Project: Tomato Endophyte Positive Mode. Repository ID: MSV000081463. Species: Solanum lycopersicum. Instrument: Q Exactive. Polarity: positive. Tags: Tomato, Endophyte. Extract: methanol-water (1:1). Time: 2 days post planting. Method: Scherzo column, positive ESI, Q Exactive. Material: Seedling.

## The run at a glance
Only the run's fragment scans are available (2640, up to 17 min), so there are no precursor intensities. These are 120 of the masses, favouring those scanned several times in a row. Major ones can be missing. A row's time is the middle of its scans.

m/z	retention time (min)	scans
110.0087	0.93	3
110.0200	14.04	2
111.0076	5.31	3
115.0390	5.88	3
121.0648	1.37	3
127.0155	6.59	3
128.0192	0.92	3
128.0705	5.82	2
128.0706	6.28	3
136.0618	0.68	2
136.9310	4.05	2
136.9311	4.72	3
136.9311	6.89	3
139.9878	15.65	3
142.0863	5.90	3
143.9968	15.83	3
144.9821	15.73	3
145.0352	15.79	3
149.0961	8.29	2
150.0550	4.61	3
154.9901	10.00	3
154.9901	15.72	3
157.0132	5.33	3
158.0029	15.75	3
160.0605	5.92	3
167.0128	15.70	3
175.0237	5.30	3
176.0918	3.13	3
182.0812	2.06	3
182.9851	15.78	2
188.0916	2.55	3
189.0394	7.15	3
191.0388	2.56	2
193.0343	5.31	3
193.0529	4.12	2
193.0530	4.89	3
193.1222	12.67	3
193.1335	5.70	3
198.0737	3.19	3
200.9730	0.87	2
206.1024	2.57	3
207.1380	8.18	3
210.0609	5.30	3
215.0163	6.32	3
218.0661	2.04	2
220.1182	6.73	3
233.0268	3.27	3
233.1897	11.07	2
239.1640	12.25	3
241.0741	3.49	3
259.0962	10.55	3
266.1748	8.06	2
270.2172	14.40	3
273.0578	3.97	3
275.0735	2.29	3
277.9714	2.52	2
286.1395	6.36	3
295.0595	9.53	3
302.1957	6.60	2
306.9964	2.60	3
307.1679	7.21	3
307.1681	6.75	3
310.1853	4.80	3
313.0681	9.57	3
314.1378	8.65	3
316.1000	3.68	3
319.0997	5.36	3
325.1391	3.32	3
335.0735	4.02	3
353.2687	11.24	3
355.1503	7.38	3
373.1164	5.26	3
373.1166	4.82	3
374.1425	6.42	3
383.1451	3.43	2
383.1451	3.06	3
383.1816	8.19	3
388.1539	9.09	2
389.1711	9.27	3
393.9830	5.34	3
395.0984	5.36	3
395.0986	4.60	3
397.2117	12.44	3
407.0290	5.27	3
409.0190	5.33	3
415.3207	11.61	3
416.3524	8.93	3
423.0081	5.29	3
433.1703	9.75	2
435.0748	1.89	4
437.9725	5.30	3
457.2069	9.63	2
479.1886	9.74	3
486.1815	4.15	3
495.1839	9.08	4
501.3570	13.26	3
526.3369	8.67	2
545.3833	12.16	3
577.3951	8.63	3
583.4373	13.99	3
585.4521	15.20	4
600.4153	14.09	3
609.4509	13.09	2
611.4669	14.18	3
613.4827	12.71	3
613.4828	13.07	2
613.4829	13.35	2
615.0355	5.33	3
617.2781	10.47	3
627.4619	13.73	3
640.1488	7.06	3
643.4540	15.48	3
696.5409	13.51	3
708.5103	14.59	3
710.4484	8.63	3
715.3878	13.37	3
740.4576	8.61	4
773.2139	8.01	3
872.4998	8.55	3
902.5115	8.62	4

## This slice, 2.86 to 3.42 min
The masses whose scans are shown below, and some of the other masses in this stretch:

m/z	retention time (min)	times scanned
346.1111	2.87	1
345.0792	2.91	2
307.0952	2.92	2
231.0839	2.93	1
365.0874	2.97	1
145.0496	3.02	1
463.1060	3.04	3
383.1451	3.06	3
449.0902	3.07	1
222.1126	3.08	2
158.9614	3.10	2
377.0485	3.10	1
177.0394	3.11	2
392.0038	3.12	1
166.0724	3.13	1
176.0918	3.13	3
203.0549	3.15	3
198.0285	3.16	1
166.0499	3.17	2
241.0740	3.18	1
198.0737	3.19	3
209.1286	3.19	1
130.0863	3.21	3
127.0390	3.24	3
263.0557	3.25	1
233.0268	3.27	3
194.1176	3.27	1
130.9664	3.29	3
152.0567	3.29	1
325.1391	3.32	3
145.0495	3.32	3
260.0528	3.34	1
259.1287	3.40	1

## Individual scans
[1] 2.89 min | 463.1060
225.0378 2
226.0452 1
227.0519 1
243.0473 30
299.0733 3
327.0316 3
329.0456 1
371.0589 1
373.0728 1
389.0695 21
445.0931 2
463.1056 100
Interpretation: Best ion formula, uncertain: C16H24NaO14+.
Peaks:
- 463.1056 C16H24NaO14+ (precursor)
- 389.0695 C13H18NaO12+ (C3H6O2 lost)
- 327.0316 C11H12NaO10+
- 299.0733 C11H16NaO8+
- 243.0473 C8H12NaO7+
- 225.0378 C8H10NaO6+

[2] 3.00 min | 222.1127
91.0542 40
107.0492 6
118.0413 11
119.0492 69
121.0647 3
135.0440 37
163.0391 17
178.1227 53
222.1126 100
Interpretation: The ion is C12H16NO3+.
Peaks:
- 222.1126 C12H16NO3+ (precursor)
- 178.1227 C11H16NO+ (CO2 lost)
- 163.0391 C9H7O3+ (C3H9N lost)
- 135.0440 C8H7O2+ (C4H9NO lost)
- 121.0647 C8H9O+
- 119.0492 C8H7O+
- 118.0413 C8H6O+•
- 107.0492 C7H7O+
- 91.0542 C7H7+

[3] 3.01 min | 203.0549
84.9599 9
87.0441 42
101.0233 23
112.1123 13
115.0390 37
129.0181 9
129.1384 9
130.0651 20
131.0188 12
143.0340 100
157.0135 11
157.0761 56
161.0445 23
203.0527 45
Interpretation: The ion is C8H11O6+.
Peaks:
- 203.0527 C8H11O6+ (precursor)
- 161.0445 C6H9O5+ (C2H2O lost)
- 157.0135 C6H5O5+ (C2H6O lost)
- 143.0340 C6H7O4+ (C2H4O2 lost)
- 129.0181 C5H5O4+ (C3H6O2 lost)
- 115.0390 C5H7O3+ (C3H4O3 lost)
- 101.0233 C4H5O3+
- 87.0441 C4H7O2+

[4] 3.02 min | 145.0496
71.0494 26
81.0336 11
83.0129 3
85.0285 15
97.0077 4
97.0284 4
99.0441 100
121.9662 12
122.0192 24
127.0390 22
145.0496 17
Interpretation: The ion is C6H9O4+.
Peaks:
- 145.0496 C6H9O4+ (precursor)
- 127.0390 C6H7O3+ (H2O lost)
- 99.0441 C5H7O2+ (CH2O2 lost)
- 85.0285 C4H5O2+ (C2H4O2 lost)
- 81.0336 C5H5O+ (CH2O2 + H2O lost)
- 71.0494 C4H7O+ (C2H2O3 lost)

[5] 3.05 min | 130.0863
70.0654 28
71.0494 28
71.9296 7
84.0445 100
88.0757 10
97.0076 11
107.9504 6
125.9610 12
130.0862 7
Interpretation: Likely formula C6H11NO2 ([M+H]+, ion C6H12NO2+).
Peaks:
- 130.0862 C6H12NO2+ (precursor)
- 88.0757 C4H10NO+ (C2H2O lost)
- 84.0445 C4H6NO+ (C2H6O lost)
- 71.0494 C4H7O+ (C2H5NO lost)
- 70.0654 C4H8N+ (C2H4O2 lost)
Candidates for C6H11NO2 [M+H]+, with the chance of each:
- 4-Acetamidobutanal, CC(=O)NCCCC=O (0.15)
- other (0.85)

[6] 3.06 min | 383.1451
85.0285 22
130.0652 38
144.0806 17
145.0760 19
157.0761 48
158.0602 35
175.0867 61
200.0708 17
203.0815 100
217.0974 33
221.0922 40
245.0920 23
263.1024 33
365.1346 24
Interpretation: Likely formula C17H22N2O8 ([M+H]+, ion C17H23N2O8+).
Peaks:
- 365.1346 C17H21N2O7+ (H2O lost)
- 263.1024 C13H15N2O4+
- 245.0920 C13H13N2O3+
- 221.0922 C11H13N2O3+
- 217.0974 C12H13N2O2+
- 203.0815 C11H11N2O2+
- 200.0708 C12H10NO2+
- 175.0867 C10H11N2O+
- 158.0602 C10H8NO+
- 157.0761 C10H9N2+
- 145.0760 C9H9N2+
- 144.0806 C10H10N+
- 130.0652 C9H8N+
- 85.0285 C4H5O2+

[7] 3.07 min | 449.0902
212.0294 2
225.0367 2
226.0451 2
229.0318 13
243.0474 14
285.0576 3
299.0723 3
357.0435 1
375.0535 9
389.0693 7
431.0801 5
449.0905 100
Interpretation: Best ion formula, uncertain: C15H22NaO14+.
Peaks:
- 449.0905 C15H22NaO14+ (precursor)
- 431.0801 C15H20NaO13+ (H2O lost)
- 389.0693 C13H18NaO12+ (C2H4O2 lost)
- 375.0535 C12H16NaO12+ (C3H6O2 lost)
- 357.0435 C12H14NaO11+ (C3H8O3 lost)
- 285.0576 C10H14NaO8+
- 243.0474 C8H12NaO7+
- 229.0318 C7H10NaO7+
- 225.0367 C8H10NaO6+

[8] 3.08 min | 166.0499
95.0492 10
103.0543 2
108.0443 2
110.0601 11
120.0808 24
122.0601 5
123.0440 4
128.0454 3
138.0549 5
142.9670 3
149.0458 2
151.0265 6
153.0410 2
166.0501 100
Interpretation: Likely formula C8H7NO3 ([M+H]+, ion C8H8NO3+).
Peaks:
- 166.0501 C8H8NO3+ (precursor)
- 151.0265 C7H5NO3+•
- 138.0549 C7H8NO2+ (CO lost)
- 123.0440 C7H7O2+ (HNCO lost)
- 122.0601 C7H8NO+ (CO2 lost)
- 110.0601 C6H8NO+ (C2O2 lost)
- 108.0443 C6H6NO+ (C2H2O2 lost)
- 95.0492 C6H7O+ (C2HNO2 lost)
Candidates for C8H7NO3 [M+H]+, with the chance of each:
- Coixol, COc1ccc2nc(O)oc2c1 (0.45)
- 5-methoxy-3H-1,3-benzoxazol-2-one, COc1ccc2oc(=O)[nH]c2c1 (0.11)
- other (0.44)

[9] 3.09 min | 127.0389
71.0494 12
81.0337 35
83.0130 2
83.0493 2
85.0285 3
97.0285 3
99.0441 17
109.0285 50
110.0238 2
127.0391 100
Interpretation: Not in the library, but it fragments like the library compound (Cc1cc(O)c(C)o1) offset by +13.9793 = +O -H2. Likely C6H6O3, observed as [M+H]+. Reads as CH2 oxidized to a carbonyl. The scaffold is a hypothesis.
Peaks:
- 127.0391 C6H7O3+ (precursor)
- 109.0285 C6H5O2+ (H2O lost)
- 99.0441 C5H7O2+ (CO lost)
- 85.0285 C4H5O2+ (C2H2O lost)
- 83.0130 C4H3O2+ (C2H4O lost)
- 81.0337 C5H5O+ (CH2O2 lost)
- 71.0494 C4H7O+ (C2O2 lost)

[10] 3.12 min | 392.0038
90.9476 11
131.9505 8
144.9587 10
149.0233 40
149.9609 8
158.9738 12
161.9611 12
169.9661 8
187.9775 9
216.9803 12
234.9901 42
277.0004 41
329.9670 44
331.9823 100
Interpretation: Reads as inorganic or metal-containing ion.

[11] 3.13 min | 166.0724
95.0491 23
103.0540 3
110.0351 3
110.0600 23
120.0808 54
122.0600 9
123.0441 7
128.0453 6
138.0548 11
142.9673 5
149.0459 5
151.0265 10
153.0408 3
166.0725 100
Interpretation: Likely formula C6H7N5O ([M+H]+, ion C6H8N5O+).

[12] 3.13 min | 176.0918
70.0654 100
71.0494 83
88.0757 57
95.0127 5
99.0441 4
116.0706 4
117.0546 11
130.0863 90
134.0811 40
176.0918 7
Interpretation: Likely formula C7H13NO4 ([M+H]+, ion C7H14NO4+).
Peaks:
- 176.0918 C7H14NO4+ (precursor)
- 134.0811 C5H12NO3+ (C2H2O lost)
- 130.0863 C6H12NO2+ (CH2O2 lost)
- 117.0546 C5H9O3+ (C2H5NO lost)
- 116.0706 C5H10NO2+ (C2H4O2 lost)
- 99.0441 C5H7O2+ (C2H7NO2 lost)
- 95.0127 C5H3O2+
- 88.0757 C4H10NO+ (C3H4O3 lost)
- 71.0494 C4H7O+
- 70.0654 C4H8N+
Candidates for C7H13NO4 [M+H]+, with the chance of each:
- 5-acetamido-2-hydroxypentanoic acid, CC(=O)NCCCC(O)C(=O)O (0.11)
- 2-acetamido-5-hydroxypentanoic acid, CC(=O)NC(CCCO)C(=O)O (in silico) (0.07)
- other (0.82)

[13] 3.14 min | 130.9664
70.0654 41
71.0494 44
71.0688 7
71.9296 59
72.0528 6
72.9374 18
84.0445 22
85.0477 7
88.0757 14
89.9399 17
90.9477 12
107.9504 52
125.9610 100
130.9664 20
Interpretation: Reads as inorganic or metal-containing ion.

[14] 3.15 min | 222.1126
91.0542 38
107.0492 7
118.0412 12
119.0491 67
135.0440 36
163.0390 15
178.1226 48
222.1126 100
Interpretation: The ion is C12H16NO3+.
Peaks:
- 222.1126 C12H16NO3+ (precursor)
- 178.1226 C11H16NO+ (CO2 lost)
- 163.0390 C9H7O3+ (C3H9N lost)
- 135.0440 C8H7O2+ (C4H9NO lost)
- 119.0491 C8H7O+
- 118.0412 C8H6O+•
- 107.0492 C7H7O+
- 91.0542 C7H7+

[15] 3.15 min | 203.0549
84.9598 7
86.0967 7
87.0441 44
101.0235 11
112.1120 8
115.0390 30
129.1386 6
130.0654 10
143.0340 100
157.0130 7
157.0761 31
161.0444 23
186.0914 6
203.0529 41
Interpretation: The ion is C8H11O6+.
Peaks:
- 203.0529 C8H11O6+ (precursor)
- 161.0444 C6H9O5+ (C2H2O lost)
- 157.0130 C6H5O5+ (C2H6O lost)
- 143.0340 C6H7O4+ (C2H4O2 lost)
- 115.0390 C5H7O3+ (C3H4O3 lost)
- 101.0235 C4H5O3+
- 87.0441 C4H7O2+

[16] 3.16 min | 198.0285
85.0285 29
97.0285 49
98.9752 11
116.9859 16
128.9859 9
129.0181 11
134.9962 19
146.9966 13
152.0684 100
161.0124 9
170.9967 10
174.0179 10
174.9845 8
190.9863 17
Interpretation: No confident match or formula.

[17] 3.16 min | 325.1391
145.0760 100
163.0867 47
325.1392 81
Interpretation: Likely formula C15H20N2O6 ([M+H]+, ion C15H21N2O6+). Class: Organooxygen compounds.
Peaks:
- 325.1392 C15H21N2O6+ (precursor)
- 163.0867 C9H11N2O+
- 145.0760 C9H9N2+
Candidates for C15H20N2O6 [M+H]+, with the chance of each:
- Cc1ccc2nc(COC3OC(CO)C(O)C(O)C3O)[nH]c2c1 (in silico) (0.14)
- other (0.86)

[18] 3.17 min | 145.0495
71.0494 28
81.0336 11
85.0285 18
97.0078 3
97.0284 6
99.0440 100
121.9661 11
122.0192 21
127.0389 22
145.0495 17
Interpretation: The ion is C6H9O4+.
Peaks:
- 145.0495 C6H9O4+ (precursor)
- 127.0389 C6H7O3+ (H2O lost)
- 99.0440 C5H7O2+ (CH2O2 lost)
- 97.0284 C5H5O2+ (CH4O2 lost)
- 85.0285 C4H5O2+ (C2H4O2 lost)
- 81.0336 C5H5O+ (CH2O2 + H2O lost)
- 71.0494 C4H7O+ (C2H2O3 lost)

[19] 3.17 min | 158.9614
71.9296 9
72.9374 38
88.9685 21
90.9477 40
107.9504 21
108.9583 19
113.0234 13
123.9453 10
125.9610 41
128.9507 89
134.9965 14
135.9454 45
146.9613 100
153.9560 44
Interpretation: Reads as salt cluster ion.

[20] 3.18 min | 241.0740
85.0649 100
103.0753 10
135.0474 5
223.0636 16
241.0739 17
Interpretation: Likely formula C8H16O6S ([M+H]+, ion C8H17O6S+).
Peaks:
- 241.0739 C8H17O6S+ (precursor)
- 223.0636 C8H15O5S+ (H2O lost)
- 135.0474 C5H11O2S+
- 103.0753 C5H11O2+
- 85.0649 C5H9O+

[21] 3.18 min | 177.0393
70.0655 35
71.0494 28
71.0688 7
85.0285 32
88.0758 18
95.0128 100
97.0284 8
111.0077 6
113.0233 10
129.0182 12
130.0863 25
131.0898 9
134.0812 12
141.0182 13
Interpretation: Mass differences fit 2 H2O to 141.0182. Small ions: 113.0233 C5H5O3+, 111.0077 C5H3O3+, 97.0284 C5H5O2+, 85.0285 C4H5O2+, 71.0494 C4H7O+.

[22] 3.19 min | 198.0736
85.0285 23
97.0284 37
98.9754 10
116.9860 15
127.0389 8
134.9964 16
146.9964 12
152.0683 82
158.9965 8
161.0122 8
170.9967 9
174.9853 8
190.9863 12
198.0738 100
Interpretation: Appears at about the same time as scan 12, and together they fit one molecule, C7H13NO4, as [M+H]+ there and [M+Na]+ here. The ion is then C7H13NNaO4+.
Peaks:
- 198.0738 C7H13NNaO4+ (precursor)
- 152.0683 C6H11NNaO2+ (CH2O2 lost)
- 127.0389 C6H7O3+
- 97.0284 C5H5O2+
- 85.0285 C4H5O2+
Candidates for C7H13NO4 [M+Na]+, with the chance of each:
- 2-aminoheptanedioic acid, NC(CCCCC(=O)O)C(=O)O (0.11)
- 2-[[(1R)-1-carboxyethyl]amino]butanoic acid, CCC(NC(C)C(=O)O)C(=O)O (0.03)
- other (0.86)

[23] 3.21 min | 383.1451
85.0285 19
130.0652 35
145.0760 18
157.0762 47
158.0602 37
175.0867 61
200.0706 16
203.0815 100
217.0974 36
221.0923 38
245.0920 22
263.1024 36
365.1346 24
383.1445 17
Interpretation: Likely formula C17H22N2O8 ([M+H]+, ion C17H23N2O8+).
Peaks:
- 383.1445 C17H23N2O8+ (precursor)
- 365.1346 C17H21N2O7+ (H2O lost)
- 263.1024 C13H15N2O4+
- 245.0920 C13H13N2O3+
- 221.0923 C11H13N2O3+
- 217.0974 C12H13N2O2+
- 203.0815 C11H11N2O2+
- 200.0706 C12H10NO2+
- 175.0867 C10H11N2O+
- 158.0602 C10H8NO+
- 157.0762 C10H9N2+
- 145.0760 C9H9N2+
- 130.0652 C9H8N+
- 85.0285 C4H5O2+

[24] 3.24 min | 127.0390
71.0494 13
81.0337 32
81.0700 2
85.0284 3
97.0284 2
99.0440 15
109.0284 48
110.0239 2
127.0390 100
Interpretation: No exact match. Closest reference: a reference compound, Cc1cc(O)c(C)o1 ([M+H]+ 113.0597), shifted by +13.9793 (+O -H2). So [M+H]+ of C6H6O3. Probably CH2 oxidized to a carbonyl; the site is not known. The link is tentative.
Peaks:
- 127.0390 C6H7O3+ (precursor)
- 109.0284 C6H5O2+ (H2O lost)
- 99.0440 C5H7O2+ (CO lost)
- 85.0284 C4H5O2+ (C2H2O lost)
- 81.0337 C5H5O+ (CH2O2 lost)
- 71.0494 C4H7O+ (C2O2 lost)

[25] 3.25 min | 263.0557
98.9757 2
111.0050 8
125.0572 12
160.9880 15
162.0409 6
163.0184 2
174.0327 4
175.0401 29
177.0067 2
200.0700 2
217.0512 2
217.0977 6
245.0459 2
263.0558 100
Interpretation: Elutes with scan 20, and the two masses fit one molecule, C8H16O6S, as [M+H]+ there and [M+Na]+ here. The ion is then C8H16NaO6S+.
Peaks:
- 263.0558 C8H16NaO6S+ (precursor)
- 245.0459 C8H14NaO5S+ (H2O lost)
- 217.0512 C7H14NaO4S+ (CH2O2 lost)
- 175.0401 C5H12NaO3S+ (C3H4O3 lost)
- 160.9880 C3H6NaO4S+
- 125.0572 C5H10NaO2+
- 111.0050 C3H4NaO3+

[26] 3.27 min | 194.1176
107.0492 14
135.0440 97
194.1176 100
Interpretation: The ion is C11H16NO2+.
Peaks:
- 194.1176 C11H16NO2+ (precursor)
- 135.0440 C8H7O2+ (C3H9N lost)
- 107.0492 C7H7O+ (C4H9NO lost)

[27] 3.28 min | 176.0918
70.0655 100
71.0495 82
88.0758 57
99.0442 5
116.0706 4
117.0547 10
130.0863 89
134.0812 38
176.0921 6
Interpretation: Likely formula C7H13NO4 ([M+H]+, ion C7H14NO4+).
Peaks:
- 176.0921 C7H14NO4+ (precursor)
- 134.0812 C5H12NO3+ (C2H2O lost)
- 130.0863 C6H12NO2+ (CH2O2 lost)
- 117.0547 C5H9O3+ (C2H5NO lost)
- 116.0706 C5H10NO2+ (C2H4O2 lost)
- 99.0442 C5H7O2+ (C2H7NO2 lost)
- 88.0758 C4H10NO+ (C3H4O3 lost)
- 71.0495 C4H7O+
- 70.0655 C4H8N+
Candidates for C7H13NO4 [M+H]+, with the chance of each:
- 5-acetamido-2-hydroxypentanoic acid, CC(=O)NCCCC(O)C(=O)O (0.11)
- 2-acetamido-5-hydroxypentanoic acid, CC(=O)NC(CCCO)C(=O)O (in silico) (0.07)
- other (0.82)

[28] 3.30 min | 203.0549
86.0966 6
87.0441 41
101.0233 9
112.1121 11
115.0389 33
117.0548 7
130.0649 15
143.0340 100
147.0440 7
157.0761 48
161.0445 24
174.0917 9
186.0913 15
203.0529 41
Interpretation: The ion is C8H11O6+.
Peaks:
- 203.0529 C8H11O6+ (precursor)
- 161.0445 C6H9O5+ (C2H2O lost)
- 143.0340 C6H7O4+ (C2H4O2 lost)
- 117.0548 C5H9O3+ (C3H2O3 lost)
- 115.0389 C5H7O3+ (C3H4O3 lost)
- 101.0233 C4H5O3+
- 87.0441 C4H7O2+

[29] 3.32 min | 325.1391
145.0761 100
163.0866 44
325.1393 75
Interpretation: Likely formula C15H20N2O6 ([M+H]+, ion C15H21N2O6+). Class: Organooxygen compounds.
Peaks:
- 325.1393 C15H21N2O6+ (precursor)
- 163.0866 C9H11N2O+
- 145.0761 C9H9N2+
Candidates for C15H20N2O6 [M+H]+, with the chance of each:
- Cc1ccc2nc(COC3OC(CO)C(O)C(O)C3O)[nH]c2c1 (in silico) (0.14)
- other (0.86)

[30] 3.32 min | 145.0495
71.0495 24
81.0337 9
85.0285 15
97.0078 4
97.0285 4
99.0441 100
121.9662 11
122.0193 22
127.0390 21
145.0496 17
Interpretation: The ion is C6H9O4+.
Peaks:
- 145.0496 C6H9O4+ (precursor)
- 127.0390 C6H7O3+ (H2O lost)
- 99.0441 C5H7O2+ (CH2O2 lost)
- 85.0285 C4H5O2+ (C2H4O2 lost)
- 81.0337 C5H5O+ (CH2O2 + H2O lost)
- 71.0495 C4H7O+ (C2H2O3 lost)

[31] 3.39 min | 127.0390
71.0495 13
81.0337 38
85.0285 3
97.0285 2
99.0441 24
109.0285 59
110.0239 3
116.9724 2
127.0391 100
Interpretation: Level 3: related to the [M+H]+ ion of a known compound, Cc1cc(O)c(C)o1, with +O -H2 (+13.9793 Da). So [M+H]+ of C6H6O3. Likely change: CH2 oxidized to a carbonyl. The link is tentative.
Peaks:
- 127.0391 C6H7O3+ (precursor)
- 109.0285 C6H5O2+ (H2O lost)
- 99.0441 C5H7O2+ (CO lost)
- 85.0285 C4H5O2+ (C2H2O lost)
- 81.0337 C5H5O+ (CH2O2 lost)
- 71.0495 C4H7O+ (C2O2 lost)

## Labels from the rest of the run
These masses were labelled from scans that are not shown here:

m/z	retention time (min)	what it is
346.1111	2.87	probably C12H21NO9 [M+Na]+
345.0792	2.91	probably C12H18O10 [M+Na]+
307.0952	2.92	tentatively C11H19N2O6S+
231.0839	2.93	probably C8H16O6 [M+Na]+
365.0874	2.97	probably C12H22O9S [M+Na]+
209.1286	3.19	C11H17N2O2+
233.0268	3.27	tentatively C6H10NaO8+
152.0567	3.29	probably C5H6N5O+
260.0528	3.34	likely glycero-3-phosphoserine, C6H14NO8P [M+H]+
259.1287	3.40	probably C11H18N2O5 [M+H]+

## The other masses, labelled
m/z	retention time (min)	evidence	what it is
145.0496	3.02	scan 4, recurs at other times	C6H9O4+ (perhaps background, or a peak's tail)
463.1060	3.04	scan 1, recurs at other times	tentatively C16H24NaO14+ (perhaps background, or a peak's tail)
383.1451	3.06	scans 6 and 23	probably C17H22N2O8 [M+H]+
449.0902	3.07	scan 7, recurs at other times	tentatively C15H22NaO14+ (perhaps background, or a peak's tail)
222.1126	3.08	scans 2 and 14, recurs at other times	C12H16NO3+ (perhaps background, or a peak's tail)
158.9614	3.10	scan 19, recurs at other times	probably a salt cluster ion (perhaps background, or a peak's tail)
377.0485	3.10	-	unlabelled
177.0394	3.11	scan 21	unlabelled
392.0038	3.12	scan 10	probably an inorganic or metal-containing ion
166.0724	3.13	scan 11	probably C6H7N5O [M+H]+
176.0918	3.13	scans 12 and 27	probably C7H13NO4 [M+H]+
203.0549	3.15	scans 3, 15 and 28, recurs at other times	C8H11O6+ (perhaps background, or a peak's tail)
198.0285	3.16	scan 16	unlabelled
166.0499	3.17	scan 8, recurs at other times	probably C8H7NO3 [M+H]+ (perhaps background, or a peak's tail)
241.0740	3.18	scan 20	probably C8H16O6S [M+H]+
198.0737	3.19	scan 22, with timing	probably [M+Na]+ of the molecule that gives 176.0918 (C7H13NO4)
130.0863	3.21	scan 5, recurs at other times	probably C6H11NO2 [M+H]+ (perhaps background, or a peak's tail)
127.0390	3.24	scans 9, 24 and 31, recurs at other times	probably C6H6O3 [M+H]+ (perhaps background, or a peak's tail)
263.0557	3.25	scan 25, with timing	probably [M+Na]+ of the molecule that gives 241.0740 (C8H16O6S)
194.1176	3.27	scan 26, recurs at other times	C11H16NO2+ (perhaps background, or a peak's tail)
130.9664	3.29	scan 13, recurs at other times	probably an inorganic or metal-containing ion (perhaps background, or a peak's tail)
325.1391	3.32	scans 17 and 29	probably C15H20N2O6 [M+H]+
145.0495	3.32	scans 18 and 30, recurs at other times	C6H9O4+ (perhaps background, or a peak's tail)

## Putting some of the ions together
- At 3.13 min, 2 masses probably come from one molecule, C7H13NO4: 176.0918 [M+H]+ and 198.0737 [M+Na]+.
- At 3.18 min, 2 masses probably come from one molecule, C8H16O6S: 241.0740 [M+H]+ and 263.0557 [M+Na]+.